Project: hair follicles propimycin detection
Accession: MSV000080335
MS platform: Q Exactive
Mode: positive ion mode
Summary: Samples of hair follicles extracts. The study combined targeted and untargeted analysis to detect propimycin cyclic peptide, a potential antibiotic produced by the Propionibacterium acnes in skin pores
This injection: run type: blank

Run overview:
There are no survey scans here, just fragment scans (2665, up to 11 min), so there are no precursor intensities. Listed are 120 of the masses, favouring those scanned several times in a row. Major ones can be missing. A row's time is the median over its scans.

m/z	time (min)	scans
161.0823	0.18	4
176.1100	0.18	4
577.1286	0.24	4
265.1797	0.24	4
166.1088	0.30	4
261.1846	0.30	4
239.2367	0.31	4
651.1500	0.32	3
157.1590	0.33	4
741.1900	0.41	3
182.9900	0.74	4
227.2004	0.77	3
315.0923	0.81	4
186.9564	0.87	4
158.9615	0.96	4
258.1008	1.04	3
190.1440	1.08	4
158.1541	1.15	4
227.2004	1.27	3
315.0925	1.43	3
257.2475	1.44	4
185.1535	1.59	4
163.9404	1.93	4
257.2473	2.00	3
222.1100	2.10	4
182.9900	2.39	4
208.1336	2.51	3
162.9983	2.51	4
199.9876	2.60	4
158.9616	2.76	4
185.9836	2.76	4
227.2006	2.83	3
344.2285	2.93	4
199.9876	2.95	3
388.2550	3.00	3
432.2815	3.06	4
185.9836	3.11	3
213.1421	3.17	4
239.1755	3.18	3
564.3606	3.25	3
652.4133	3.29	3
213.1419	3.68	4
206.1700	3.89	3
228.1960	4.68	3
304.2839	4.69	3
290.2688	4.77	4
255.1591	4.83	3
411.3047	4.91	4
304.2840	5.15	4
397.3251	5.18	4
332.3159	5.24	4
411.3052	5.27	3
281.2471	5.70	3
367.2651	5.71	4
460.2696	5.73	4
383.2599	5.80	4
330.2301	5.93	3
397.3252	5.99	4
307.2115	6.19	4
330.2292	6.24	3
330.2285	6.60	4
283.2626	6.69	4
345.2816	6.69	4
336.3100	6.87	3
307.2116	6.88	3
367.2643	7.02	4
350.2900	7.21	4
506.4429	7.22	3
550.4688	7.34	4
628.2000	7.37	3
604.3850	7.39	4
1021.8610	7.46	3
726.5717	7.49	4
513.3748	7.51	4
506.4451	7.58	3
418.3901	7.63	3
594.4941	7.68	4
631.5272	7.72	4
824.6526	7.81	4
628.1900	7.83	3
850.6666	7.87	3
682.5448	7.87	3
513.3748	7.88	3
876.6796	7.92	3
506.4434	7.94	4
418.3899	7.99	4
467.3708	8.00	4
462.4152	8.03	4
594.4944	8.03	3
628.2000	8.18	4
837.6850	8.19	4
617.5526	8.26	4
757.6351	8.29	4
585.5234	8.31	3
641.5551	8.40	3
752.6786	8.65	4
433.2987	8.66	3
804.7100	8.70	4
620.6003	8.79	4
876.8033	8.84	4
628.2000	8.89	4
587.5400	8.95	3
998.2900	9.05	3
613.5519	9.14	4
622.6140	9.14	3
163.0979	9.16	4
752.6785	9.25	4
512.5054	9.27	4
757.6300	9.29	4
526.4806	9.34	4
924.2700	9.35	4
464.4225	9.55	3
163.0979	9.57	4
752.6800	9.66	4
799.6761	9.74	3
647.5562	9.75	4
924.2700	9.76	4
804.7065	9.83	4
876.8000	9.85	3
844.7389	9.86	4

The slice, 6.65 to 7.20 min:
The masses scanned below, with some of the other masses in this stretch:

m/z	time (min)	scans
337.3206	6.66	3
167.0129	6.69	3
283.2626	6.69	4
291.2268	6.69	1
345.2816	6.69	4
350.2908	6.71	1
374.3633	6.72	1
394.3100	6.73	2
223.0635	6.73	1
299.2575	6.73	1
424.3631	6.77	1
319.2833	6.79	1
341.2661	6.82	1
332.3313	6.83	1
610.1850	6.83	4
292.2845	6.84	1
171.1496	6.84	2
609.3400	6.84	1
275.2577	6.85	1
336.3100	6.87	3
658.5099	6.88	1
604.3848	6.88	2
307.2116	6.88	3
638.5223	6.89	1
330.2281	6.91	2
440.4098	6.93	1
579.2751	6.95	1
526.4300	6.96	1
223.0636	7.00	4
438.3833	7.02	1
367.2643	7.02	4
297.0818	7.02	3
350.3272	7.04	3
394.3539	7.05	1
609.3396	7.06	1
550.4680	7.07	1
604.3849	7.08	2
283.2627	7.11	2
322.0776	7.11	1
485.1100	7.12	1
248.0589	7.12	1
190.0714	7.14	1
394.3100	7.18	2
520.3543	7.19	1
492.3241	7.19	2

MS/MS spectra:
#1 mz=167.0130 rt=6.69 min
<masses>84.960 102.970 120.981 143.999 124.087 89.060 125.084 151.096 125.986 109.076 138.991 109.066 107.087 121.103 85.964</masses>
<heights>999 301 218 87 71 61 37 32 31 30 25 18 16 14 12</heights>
Reads as inorganic or metal-containing ion. Estimated probability 0.80.

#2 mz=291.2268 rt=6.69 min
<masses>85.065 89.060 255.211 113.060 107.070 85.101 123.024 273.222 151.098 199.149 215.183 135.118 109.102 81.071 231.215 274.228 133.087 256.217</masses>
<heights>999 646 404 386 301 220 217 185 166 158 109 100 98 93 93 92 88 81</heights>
By mass alone: 107.070 C4H11O3+, 89.060 C4H9O2+, 85.101 C6H13+, 81.071 C6H9+. Possible markers: 89.060 (polyethylene glycol unit). No confident formula. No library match.

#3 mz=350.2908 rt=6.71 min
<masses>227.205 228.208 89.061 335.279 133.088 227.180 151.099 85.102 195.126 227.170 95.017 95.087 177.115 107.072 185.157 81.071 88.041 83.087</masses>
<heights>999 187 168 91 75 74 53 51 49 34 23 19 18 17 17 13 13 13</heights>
Ion C18H40NO5+, likely [M+NH4]+ of C18H36O5; structure open. Some main peaks are unassigned, so the spectrum may be mixed.

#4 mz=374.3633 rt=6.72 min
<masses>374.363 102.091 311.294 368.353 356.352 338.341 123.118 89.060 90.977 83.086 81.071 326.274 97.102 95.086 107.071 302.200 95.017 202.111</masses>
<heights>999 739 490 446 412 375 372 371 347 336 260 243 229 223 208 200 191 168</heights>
Ion formula probably C22H48NO3+. Estimated probability 0.59.
Assigned peaks:
374.363 = C22H48NO3+ precursor
356.352 = C22H46NO2+
338.341 = C22H44NO+
311.294 = C20H39O2+
123.118 = C9H15+
107.071 = C4H11O3+
102.091 = C5H12NO+
97.102 = C7H13+
95.086 = C7H11+
83.086 = C6H11+
81.071 = C6H9+

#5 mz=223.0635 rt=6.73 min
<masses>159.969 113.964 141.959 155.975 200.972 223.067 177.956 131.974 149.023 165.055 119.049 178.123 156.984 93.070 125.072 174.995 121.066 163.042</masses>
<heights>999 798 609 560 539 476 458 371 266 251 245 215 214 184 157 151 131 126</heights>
Mass differences fit C2H4O2 to 163.042. No confident formula. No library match.

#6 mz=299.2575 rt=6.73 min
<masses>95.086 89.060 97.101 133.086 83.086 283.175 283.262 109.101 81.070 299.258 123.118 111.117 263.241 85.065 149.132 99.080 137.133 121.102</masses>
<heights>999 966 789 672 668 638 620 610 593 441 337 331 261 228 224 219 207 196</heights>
Ion formula C18H35O3+; adduct and structure open. Estimated probability 0.99.
Assigned peaks:
299.258 = C18H35O3+ precursor
149.132 = C11H17+
137.133 = C10H17+
123.118 = C9H15+
121.102 = C9H13+
111.117 = C8H15+
109.101 = C8H13+
99.080 = C6H11O+
97.101 = C7H13+
95.086 = C7H11+
85.065 = C5H9O+
83.086 = C6H11+
81.070 = C6H9+

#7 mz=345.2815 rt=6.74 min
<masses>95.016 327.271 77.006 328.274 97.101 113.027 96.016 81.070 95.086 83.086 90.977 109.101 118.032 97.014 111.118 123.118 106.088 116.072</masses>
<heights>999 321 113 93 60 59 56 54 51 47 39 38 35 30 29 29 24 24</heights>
Mass differences fit H2O to 327.271. Ranked ion formulas (unconfirmed): C20H41O2S+, score 0.52. Top candidate: [M+H]+ of C20H40O2S. Assuming C20H41O2S+: fragments: 327.271 C20H39OS+, 97.101 C7H13+, 95.086 C7H11+, 95.016 C2H7O2S+, 83.086 C6H11+, 81.070 C6H9+, 77.006 C2H5OS+. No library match.

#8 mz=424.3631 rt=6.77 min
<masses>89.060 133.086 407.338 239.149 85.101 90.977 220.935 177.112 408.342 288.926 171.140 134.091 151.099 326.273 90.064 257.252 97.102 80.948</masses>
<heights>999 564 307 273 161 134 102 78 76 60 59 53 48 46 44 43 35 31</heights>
Tentatively Laureth-5, CCCCCCCCCCCCOCCOCCOCCOCCOCCO or a related isomer (C22H46O6, [M+NH4]+). Estimated probability 0.62. Class: Organooxygen compounds.
Assigned peaks:
407.338 = C22H47O6+
239.149 = C10H23O6+
85.101 = C6H13+

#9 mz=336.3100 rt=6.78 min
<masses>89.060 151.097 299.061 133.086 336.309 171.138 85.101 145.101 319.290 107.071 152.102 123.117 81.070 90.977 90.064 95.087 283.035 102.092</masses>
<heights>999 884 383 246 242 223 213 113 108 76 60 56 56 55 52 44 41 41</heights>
Tentatively Triethylene Glycol Monododecyl Ether, CCCCCCCCCCCCOCCOCCOCCO or a related isomer (C18H38O4, [M+NH4]+). Estimated probability 0.68. Class: Organooxygen compounds.
Assigned peaks:
336.309 = C18H42NO4+ precursor
171.138 = C10H19O2+
151.097 = C6H15O4+
123.117 = C9H15+
107.071 = C4H11O3+
95.087 = C7H11+
85.101 = C6H13+
81.070 = C6H9+

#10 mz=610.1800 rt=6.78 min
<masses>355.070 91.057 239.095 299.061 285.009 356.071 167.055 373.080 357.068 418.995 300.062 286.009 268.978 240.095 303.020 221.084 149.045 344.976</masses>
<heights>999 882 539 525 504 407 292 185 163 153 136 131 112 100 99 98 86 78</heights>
Reads as siloxane background ion. Estimated probability 0.95.

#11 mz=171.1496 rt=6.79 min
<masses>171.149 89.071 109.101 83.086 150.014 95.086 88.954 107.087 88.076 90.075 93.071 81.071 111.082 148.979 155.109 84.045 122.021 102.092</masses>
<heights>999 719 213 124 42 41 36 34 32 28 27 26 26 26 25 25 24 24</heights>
Ion C9H19N2O+, likely [M+H]+ of C9H18N2O; structure open. Estimated probability 0.86.
Candidates for C9H18N2O [M+H]+, with the chance of each:
3-Cyclohexyl-1,1-dimethylurea, CN(C)C(=O)NC1CCCCC1 (12%)
1-Cyclohexyl-3-ethylurea, CCNC(=O)NC1CCCCC1 (5%)
other (83%)
Assigned peaks:
171.149 = C9H19N2O+ precursor
109.101 = C8H13+
107.087 = C8H11+
95.086 = C7H11+
89.071 = C3H9N2O+
88.076 = C4H10NO+
83.086 = C6H11+

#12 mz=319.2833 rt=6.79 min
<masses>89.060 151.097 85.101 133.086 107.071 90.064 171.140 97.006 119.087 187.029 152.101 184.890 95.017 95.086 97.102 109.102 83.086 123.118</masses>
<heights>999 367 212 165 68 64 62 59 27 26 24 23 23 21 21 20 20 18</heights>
Appears at about the same time as scan 9, and the two masses fit one molecule, C18H38O4, as [M+NH4]+ there and [M+H]+ here. [M+H]+ of C18H38O4. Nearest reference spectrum Triethylene Glycol Monododecyl Ether, CCCCCCCCCCCCOCCOCCOCCO; the fit is partial, so an isomer is as likely. Branching and double-bond position are not determined by this spectrum.
Assigned peaks:
151.097 = C6H15O4+
107.071 = C4H11O3+
97.102 = C7H13+
85.101 = C6H13+

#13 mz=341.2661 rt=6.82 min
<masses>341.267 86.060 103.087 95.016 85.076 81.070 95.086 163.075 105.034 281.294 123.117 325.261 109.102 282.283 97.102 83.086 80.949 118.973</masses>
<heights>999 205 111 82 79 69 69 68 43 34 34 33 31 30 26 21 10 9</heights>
Appears at about the same time as scan 9, and together they fit one molecule, C18H38O4, as [M+NH4]+ there and [M+Na]+ here. So this ion is probably C18H38NaO4+.

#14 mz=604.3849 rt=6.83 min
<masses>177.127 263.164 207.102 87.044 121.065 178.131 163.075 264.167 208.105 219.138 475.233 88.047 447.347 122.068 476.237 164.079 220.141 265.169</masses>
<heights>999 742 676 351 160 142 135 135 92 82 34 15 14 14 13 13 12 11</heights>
[M+NH4]+ of C34H50O8, probably Cc1cc(CCC(=O)OCCOCCOCCOC(=O)CCc2cc(C)c(O)c(C(C)(C)C)c2)cc(C(C)(C)C)c1O. Estimated probability 0.85. Class: Benzene and substituted derivatives.
Candidates for C34H50O8 [M+NH4]+, with the chance of each:
Cc1cc(CCC(=O)OCCOCCOCCOC(=O)CCc2cc(C)c(O)c(C(C)(C)C)c2)cc(C(C)(C)C)c1O (85%)
other (15%)
Assigned peaks:
263.164 = C16H23O3+ (*CCOC(=O)CCc1cc(C)c(O)c(C(C)(C)C)c1)
219.138 = C14H19O2+ (*C(=O)CCc1cc(C)c(O)c(C(C)(C)C)c1)
207.102 = C12H15O3+
177.127 = C12H17O+ (*Cc1cc(C)c(O)c(C(C)(C)C)c1)
163.075 = C10H11O2+
121.065 = C8H9O+
87.044 = C4H7O2+

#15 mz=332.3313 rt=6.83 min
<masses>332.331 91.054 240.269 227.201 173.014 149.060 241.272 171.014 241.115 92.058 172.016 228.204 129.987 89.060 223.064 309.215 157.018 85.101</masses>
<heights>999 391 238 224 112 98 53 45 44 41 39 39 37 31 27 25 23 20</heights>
Tentatively Benzyl-dimethyl-tetradecylammonium, CCCCCCCCCCCCCC[N+](C)(C)Cc1ccccc1 or a related isomer (C23H42N, [M]+). Estimated probability 0.58.
Assigned peaks:
332.331 = C23H42N+ precursor
240.269 = C16H34N+
91.054 = C7H7+
85.101 = C6H13+

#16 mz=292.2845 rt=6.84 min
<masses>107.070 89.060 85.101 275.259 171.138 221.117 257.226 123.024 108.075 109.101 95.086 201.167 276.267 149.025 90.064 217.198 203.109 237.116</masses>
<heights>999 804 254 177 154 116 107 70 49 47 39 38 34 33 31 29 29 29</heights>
Ion formula C16H38NO3+; adduct and structure open. Estimated probability 0.99. Class: Organooxygen compounds.
Candidates for C16H34O3 [M+NH4]+, with the chance of each:
2-(2-dodecoxyethoxy)ethanol, CCCCCCCCCCCCOCCOCCO (32%)
2-[2-(10-methylundecoxy)ethoxy]ethanol, CC(C)CCCCCCCCCOCCOCCO (4%)
2-[2-(9-methylundecoxy)ethoxy]ethanol, CCC(C)CCCCCCCCOCCOCCO (3%)
other (61%)
Assigned peaks:
275.259 = C16H35O3+
109.101 = C8H13+
107.070 = C4H11O3+
85.101 = C6H13+

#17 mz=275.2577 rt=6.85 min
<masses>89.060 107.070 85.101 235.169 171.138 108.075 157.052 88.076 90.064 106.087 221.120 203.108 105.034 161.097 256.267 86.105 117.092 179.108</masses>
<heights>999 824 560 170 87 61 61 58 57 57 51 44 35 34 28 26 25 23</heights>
Ion formula C16H35O3+; adduct and structure open. This ion alone may not settle the call. Estimated probability 0.96.
Assigned peaks:
107.070 = C4H11O3+
85.101 = C6H13+

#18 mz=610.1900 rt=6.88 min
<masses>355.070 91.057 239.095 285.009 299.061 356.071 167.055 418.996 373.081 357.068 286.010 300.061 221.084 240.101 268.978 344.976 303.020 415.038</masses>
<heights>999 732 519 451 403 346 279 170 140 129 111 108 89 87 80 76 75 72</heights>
Reads as siloxane background ion. Estimated probability 0.95.

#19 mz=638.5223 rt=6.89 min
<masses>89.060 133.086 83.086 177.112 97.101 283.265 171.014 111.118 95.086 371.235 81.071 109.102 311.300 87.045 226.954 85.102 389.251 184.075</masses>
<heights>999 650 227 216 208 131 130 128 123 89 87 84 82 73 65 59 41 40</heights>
Tentatively CCCCCCCCC=CCCCCCCCCOCCOCCOCCOCCOCCOCCOCCOCCO or a related isomer (C34H68O9, [M+NH4]+). Estimated probability 0.51. Class: Organooxygen compounds.
Assigned peaks:
283.265 = C18H35O2+
111.118 = C8H15+
109.102 = C8H13+
97.101 = C7H13+
95.086 = C7H11+
87.045 = C4H7O2+
85.102 = C6H13+
83.086 = C6H11+
81.071 = C6H9+

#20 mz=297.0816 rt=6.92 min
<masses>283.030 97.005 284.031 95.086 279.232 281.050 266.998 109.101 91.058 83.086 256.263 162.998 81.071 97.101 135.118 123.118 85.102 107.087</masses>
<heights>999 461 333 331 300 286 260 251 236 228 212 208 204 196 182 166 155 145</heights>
By mass alone: 135.118 C10H15+, 123.118 C9H15+, 107.087 C8H11+, 97.101 C7H13+, 85.102 C6H13+, 83.086 C6H11+, 81.071 C6H9+. No confident formula. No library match.

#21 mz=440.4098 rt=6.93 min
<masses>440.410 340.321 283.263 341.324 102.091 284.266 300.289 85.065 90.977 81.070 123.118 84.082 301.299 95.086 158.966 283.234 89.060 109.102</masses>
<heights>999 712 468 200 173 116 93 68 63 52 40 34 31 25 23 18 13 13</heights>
Ion C27H54NO3+, likely [M+H]+ of C27H53NO3; structure open. Estimated probability 0.94.
Candidates for C27H53NO3 [M+H]+, with the chance of each:
CCCCCCCCCCCCCCCC(=O)OCCN1C(C)(C)CC(O)CC1(C)C (in silico) (20%)
other (80%)
Assigned peaks:
440.410 = C27H54NO3+ precursor
340.321 = C21H42NO2+
300.289 = C18H38NO2+
283.263 = C18H35O2+
123.118 = C9H15+
102.091 = C5H12NO+
85.065 = C5H9O+
84.082 = C5H10N+
81.070 = C6H9+

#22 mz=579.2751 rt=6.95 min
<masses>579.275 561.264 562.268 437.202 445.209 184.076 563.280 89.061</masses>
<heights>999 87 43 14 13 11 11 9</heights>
Mass differences fit H2O to 561.264. By mass alone: 89.061 C4H9O2+. Ranked ion formulas (unconfirmed): C25H43N2O13+, score 0.38. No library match.

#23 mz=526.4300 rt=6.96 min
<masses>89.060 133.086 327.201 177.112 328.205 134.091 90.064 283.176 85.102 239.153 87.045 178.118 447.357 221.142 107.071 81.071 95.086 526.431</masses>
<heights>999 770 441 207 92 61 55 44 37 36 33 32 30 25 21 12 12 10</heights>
Ion C27H60NO8+, likely [M+NH4]+ of C27H56O8; structure open. Estimated probability 0.98. Class: Organooxygen compounds.
Candidates for C27H56O8 [M+NH4]+, with the chance of each:
CCCCCCCCCCCCCOCCOCCOCCOCCOCCOCCOCCO (19%)
CCCCCCCCCCCC(C)OCCOCCOCCOCCOCCOCCOCCO (in silico) (10%)
other (71%)
Assigned peaks:
526.431 = C27H60NO8+ precursor
327.201 = C14H31O8+
283.176 = C12H27O7+

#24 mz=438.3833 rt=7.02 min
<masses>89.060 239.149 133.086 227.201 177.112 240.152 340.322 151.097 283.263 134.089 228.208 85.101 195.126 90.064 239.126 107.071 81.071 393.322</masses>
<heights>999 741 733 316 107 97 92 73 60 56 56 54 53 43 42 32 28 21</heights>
Ion C23H52NO6+, likely [M+NH4]+ of C23H48O6; structure open. Estimated probability 0.93. Class: Organooxygen compounds.
Candidates for C23H48O6 [M+NH4]+, with the chance of each:
2-[2-[2-[2-(2-tridecoxyethoxy)ethoxy]ethoxy]ethoxy]ethanol, CCCCCCCCCCCCCOCCOCCOCCOCCOCCO (45%)
other (55%)
Assigned peaks:
340.322 = C21H42NO2+
239.149 = C10H23O6+
227.201 = C14H27O2+
151.097 = C6H15O4+
85.101 = C6H13+

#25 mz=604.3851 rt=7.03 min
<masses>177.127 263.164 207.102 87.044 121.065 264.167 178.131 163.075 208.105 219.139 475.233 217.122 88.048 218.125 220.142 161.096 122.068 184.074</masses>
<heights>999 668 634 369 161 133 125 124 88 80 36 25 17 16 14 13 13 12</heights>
[M+NH4]+ of C34H50O8, probably Cc1cc(CCC(=O)OCCOCCOCCOC(=O)CCc2cc(C)c(O)c(C(C)(C)C)c2)cc(C(C)(C)C)c1O. Estimated probability 0.85. Class: Benzene and substituted derivatives.
Candidates for C34H50O8 [M+NH4]+, with the chance of each:
Cc1cc(CCC(=O)OCCOCCOCCOC(=O)CCc2cc(C)c(O)c(C(C)(C)C)c2)cc(C(C)(C)C)c1O (85%)
other (15%)
Assigned peaks:
263.164 = C16H23O3+ (*CCOC(=O)CCc1cc(C)c(O)c(C(C)(C)C)c1)
219.139 = C14H19O2+ (*C(=O)CCc1cc(C)c(O)c(C(C)(C)C)c1)
207.102 = C12H15O3+
177.127 = C12H17O+ (*Cc1cc(C)c(O)c(C(C)(C)C)c1)
163.075 = C10H11O2+
121.065 = C8H9O+
87.044 = C4H7O2+

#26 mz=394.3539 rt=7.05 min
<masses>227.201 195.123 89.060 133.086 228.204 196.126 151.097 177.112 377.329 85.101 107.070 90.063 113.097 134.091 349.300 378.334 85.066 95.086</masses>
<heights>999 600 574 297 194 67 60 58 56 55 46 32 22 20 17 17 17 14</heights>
Ion formula C21H48NO5+; adduct and structure open. Estimated probability 0.99. Class: Organooxygen compounds.
Assigned peaks:
377.329 = C21H45O5+
195.123 = C8H19O5+
151.097 = C6H15O4+
107.070 = C4H11O3+
85.101 = C6H13+

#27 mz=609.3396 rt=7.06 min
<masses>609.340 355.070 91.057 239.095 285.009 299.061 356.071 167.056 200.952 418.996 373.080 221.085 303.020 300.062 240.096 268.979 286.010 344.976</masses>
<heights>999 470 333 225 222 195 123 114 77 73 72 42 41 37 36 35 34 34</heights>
Appears at about the same time as scan 25, and the two masses fit one molecule, C34H50O8, as [M+NH4]+ there and [M+Na]+ here. The ion is then C34H50NaO8+.

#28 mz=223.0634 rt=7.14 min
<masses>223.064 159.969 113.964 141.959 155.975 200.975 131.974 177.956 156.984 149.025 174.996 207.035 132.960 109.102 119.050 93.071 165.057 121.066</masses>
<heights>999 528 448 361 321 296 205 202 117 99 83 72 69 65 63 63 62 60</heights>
By mass alone: 93.071 C7H9+. No confident formula. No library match.

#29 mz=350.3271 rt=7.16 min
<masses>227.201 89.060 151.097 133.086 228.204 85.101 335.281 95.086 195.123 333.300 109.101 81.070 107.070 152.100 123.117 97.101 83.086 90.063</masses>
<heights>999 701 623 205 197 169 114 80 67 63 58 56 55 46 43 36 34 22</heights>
Ion formula C19H44NO4+; adduct and structure open. Estimated probability 0.96. Class: Organooxygen compounds.
Assigned peaks:
333.300 = C19H41O4+
151.097 = C6H15O4+
123.117 = C9H15+
109.101 = C8H13+
107.070 = C4H11O3+
95.086 = C7H11+
85.101 = C6H13+
81.070 = C6H9+

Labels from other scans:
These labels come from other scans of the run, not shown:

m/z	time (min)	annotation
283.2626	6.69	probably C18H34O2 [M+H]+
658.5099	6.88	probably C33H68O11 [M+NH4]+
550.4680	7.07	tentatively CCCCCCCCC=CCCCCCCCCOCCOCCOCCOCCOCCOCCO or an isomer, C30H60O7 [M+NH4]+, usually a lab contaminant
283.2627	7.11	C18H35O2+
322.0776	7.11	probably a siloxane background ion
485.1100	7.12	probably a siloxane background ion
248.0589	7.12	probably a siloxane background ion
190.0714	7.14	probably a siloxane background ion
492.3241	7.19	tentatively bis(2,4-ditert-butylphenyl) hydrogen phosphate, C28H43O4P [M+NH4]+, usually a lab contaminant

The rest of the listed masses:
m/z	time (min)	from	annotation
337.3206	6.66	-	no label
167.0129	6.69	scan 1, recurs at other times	probably an inorganic or metal-containing ion (perhaps background, or a peak's tail)
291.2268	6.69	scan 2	no label
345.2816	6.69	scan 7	no label
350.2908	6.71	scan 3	probably C18H36O5 [M+NH4]+ (the spectrum may be mixed)
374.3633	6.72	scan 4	tentatively C22H48NO3+
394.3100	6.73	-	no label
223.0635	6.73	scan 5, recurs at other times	no label (perhaps background, or a peak's tail)
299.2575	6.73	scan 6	C18H35O3+
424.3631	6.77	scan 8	tentatively Laureth-5 or an isomer, C22H46O6 [M+NH4]+, usually a lab contaminant
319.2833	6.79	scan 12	tentatively Triethylene Glycol Monododecyl Ether or an isomer, C18H38O4 [M+H]+, usually a lab contaminant
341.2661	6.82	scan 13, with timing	probably [M+Na]+ of the molecule that gives 319.2833 (tentatively Triethylene Glycol Monododecyl Ether or an isomer), usually a lab contaminant
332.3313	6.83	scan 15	tentatively Benzyl-dimethyl-tetradecylammonium or an isomer, C23H42N [M]+, usually a lab contaminant
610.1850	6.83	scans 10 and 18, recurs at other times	probably a siloxane background ion (perhaps background, or a peak's tail)
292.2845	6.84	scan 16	C16H38NO3+
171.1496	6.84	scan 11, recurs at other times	probably C9H18N2O [M+H]+ (perhaps background, or a peak's tail)
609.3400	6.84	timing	probably [M+Na]+ of the molecule that gives 604.3848 (C34H50O8), usually a lab contaminant
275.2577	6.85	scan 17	probably C16H35O3+
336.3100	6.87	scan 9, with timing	probably [M+NH4]+ of the molecule that gives 319.2833 (tentatively Triethylene Glycol Monododecyl Ether or an isomer), usually a lab contaminant
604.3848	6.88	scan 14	likely Cc1cc(CCC(=O)OCCOCCOCCOC(=O)CCc2cc(C)c(O)c(C(C)(C)C)c2)cc(C(C)(C)C)c1O, C34H50O8 [M+NH4]+, usually a lab contaminant
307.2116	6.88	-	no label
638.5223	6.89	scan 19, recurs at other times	tentatively CCCCCCCCC=CCCCCCCCCOCCOCCOCCOCCOCCOCCOCCOCCO or an isomer, C34H68O9 [M+NH4]+, usually a lab contaminant (perhaps background, or a peak's tail)
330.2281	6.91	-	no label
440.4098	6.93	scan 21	probably C27H53NO3 [M+H]+
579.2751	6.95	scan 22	no label
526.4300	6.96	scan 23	probably C27H56O8 [M+NH4]+
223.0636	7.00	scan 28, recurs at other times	no label (perhaps background, or a peak's tail)
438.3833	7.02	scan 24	probably C23H48O6 [M+NH4]+
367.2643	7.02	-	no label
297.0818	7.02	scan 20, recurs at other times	no label (perhaps background, or a peak's tail)
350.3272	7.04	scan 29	C19H44NO4+
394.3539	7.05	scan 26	C21H48NO5+
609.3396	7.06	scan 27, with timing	probably [M+Na]+ of the molecule that gives 604.3849 (C34H50O8), usually a lab contaminant
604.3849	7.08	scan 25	likely Cc1cc(CCC(=O)OCCOCCOCCOC(=O)CCc2cc(C)c(O)c(C(C)(C)C)c2)cc(C(C)(C)C)c1O, C34H50O8 [M+NH4]+, usually a lab contaminant
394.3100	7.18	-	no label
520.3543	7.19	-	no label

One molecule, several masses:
- At 6.79 min, 3 masses probably come from one molecule, tentatively Triethylene Glycol Monododecyl Ether or an isomer (C18H38O4), usually a lab contaminant: 319.2833 [M+H]+, 341.2661 [M+Na]+ and 336.3100 [M+NH4]+.
- At 6.88 min, 2 masses probably come from one molecule, likely Cc1cc(CCC(=O)OCCOCCOCCOC(=O)CCc2cc(C)c(O)c(C(C)(C)C)c2)cc(C(C)(C)C)c1O (C34H50O8), usually a lab contaminant: 604.3848 [M+NH4]+ and 609.3400 [M+Na]+.
- At 7.08 min, 2 masses probably come from one molecule, likely Cc1cc(CCC(=O)OCCOCCOCCOC(=O)CCc2cc(C)c(O)c(C(C)(C)C)c2)cc(C(C)(C)C)c1O (C34H50O8), usually a lab contaminant: 604.3849 [M+NH4]+ and 609.3396 [M+Na]+.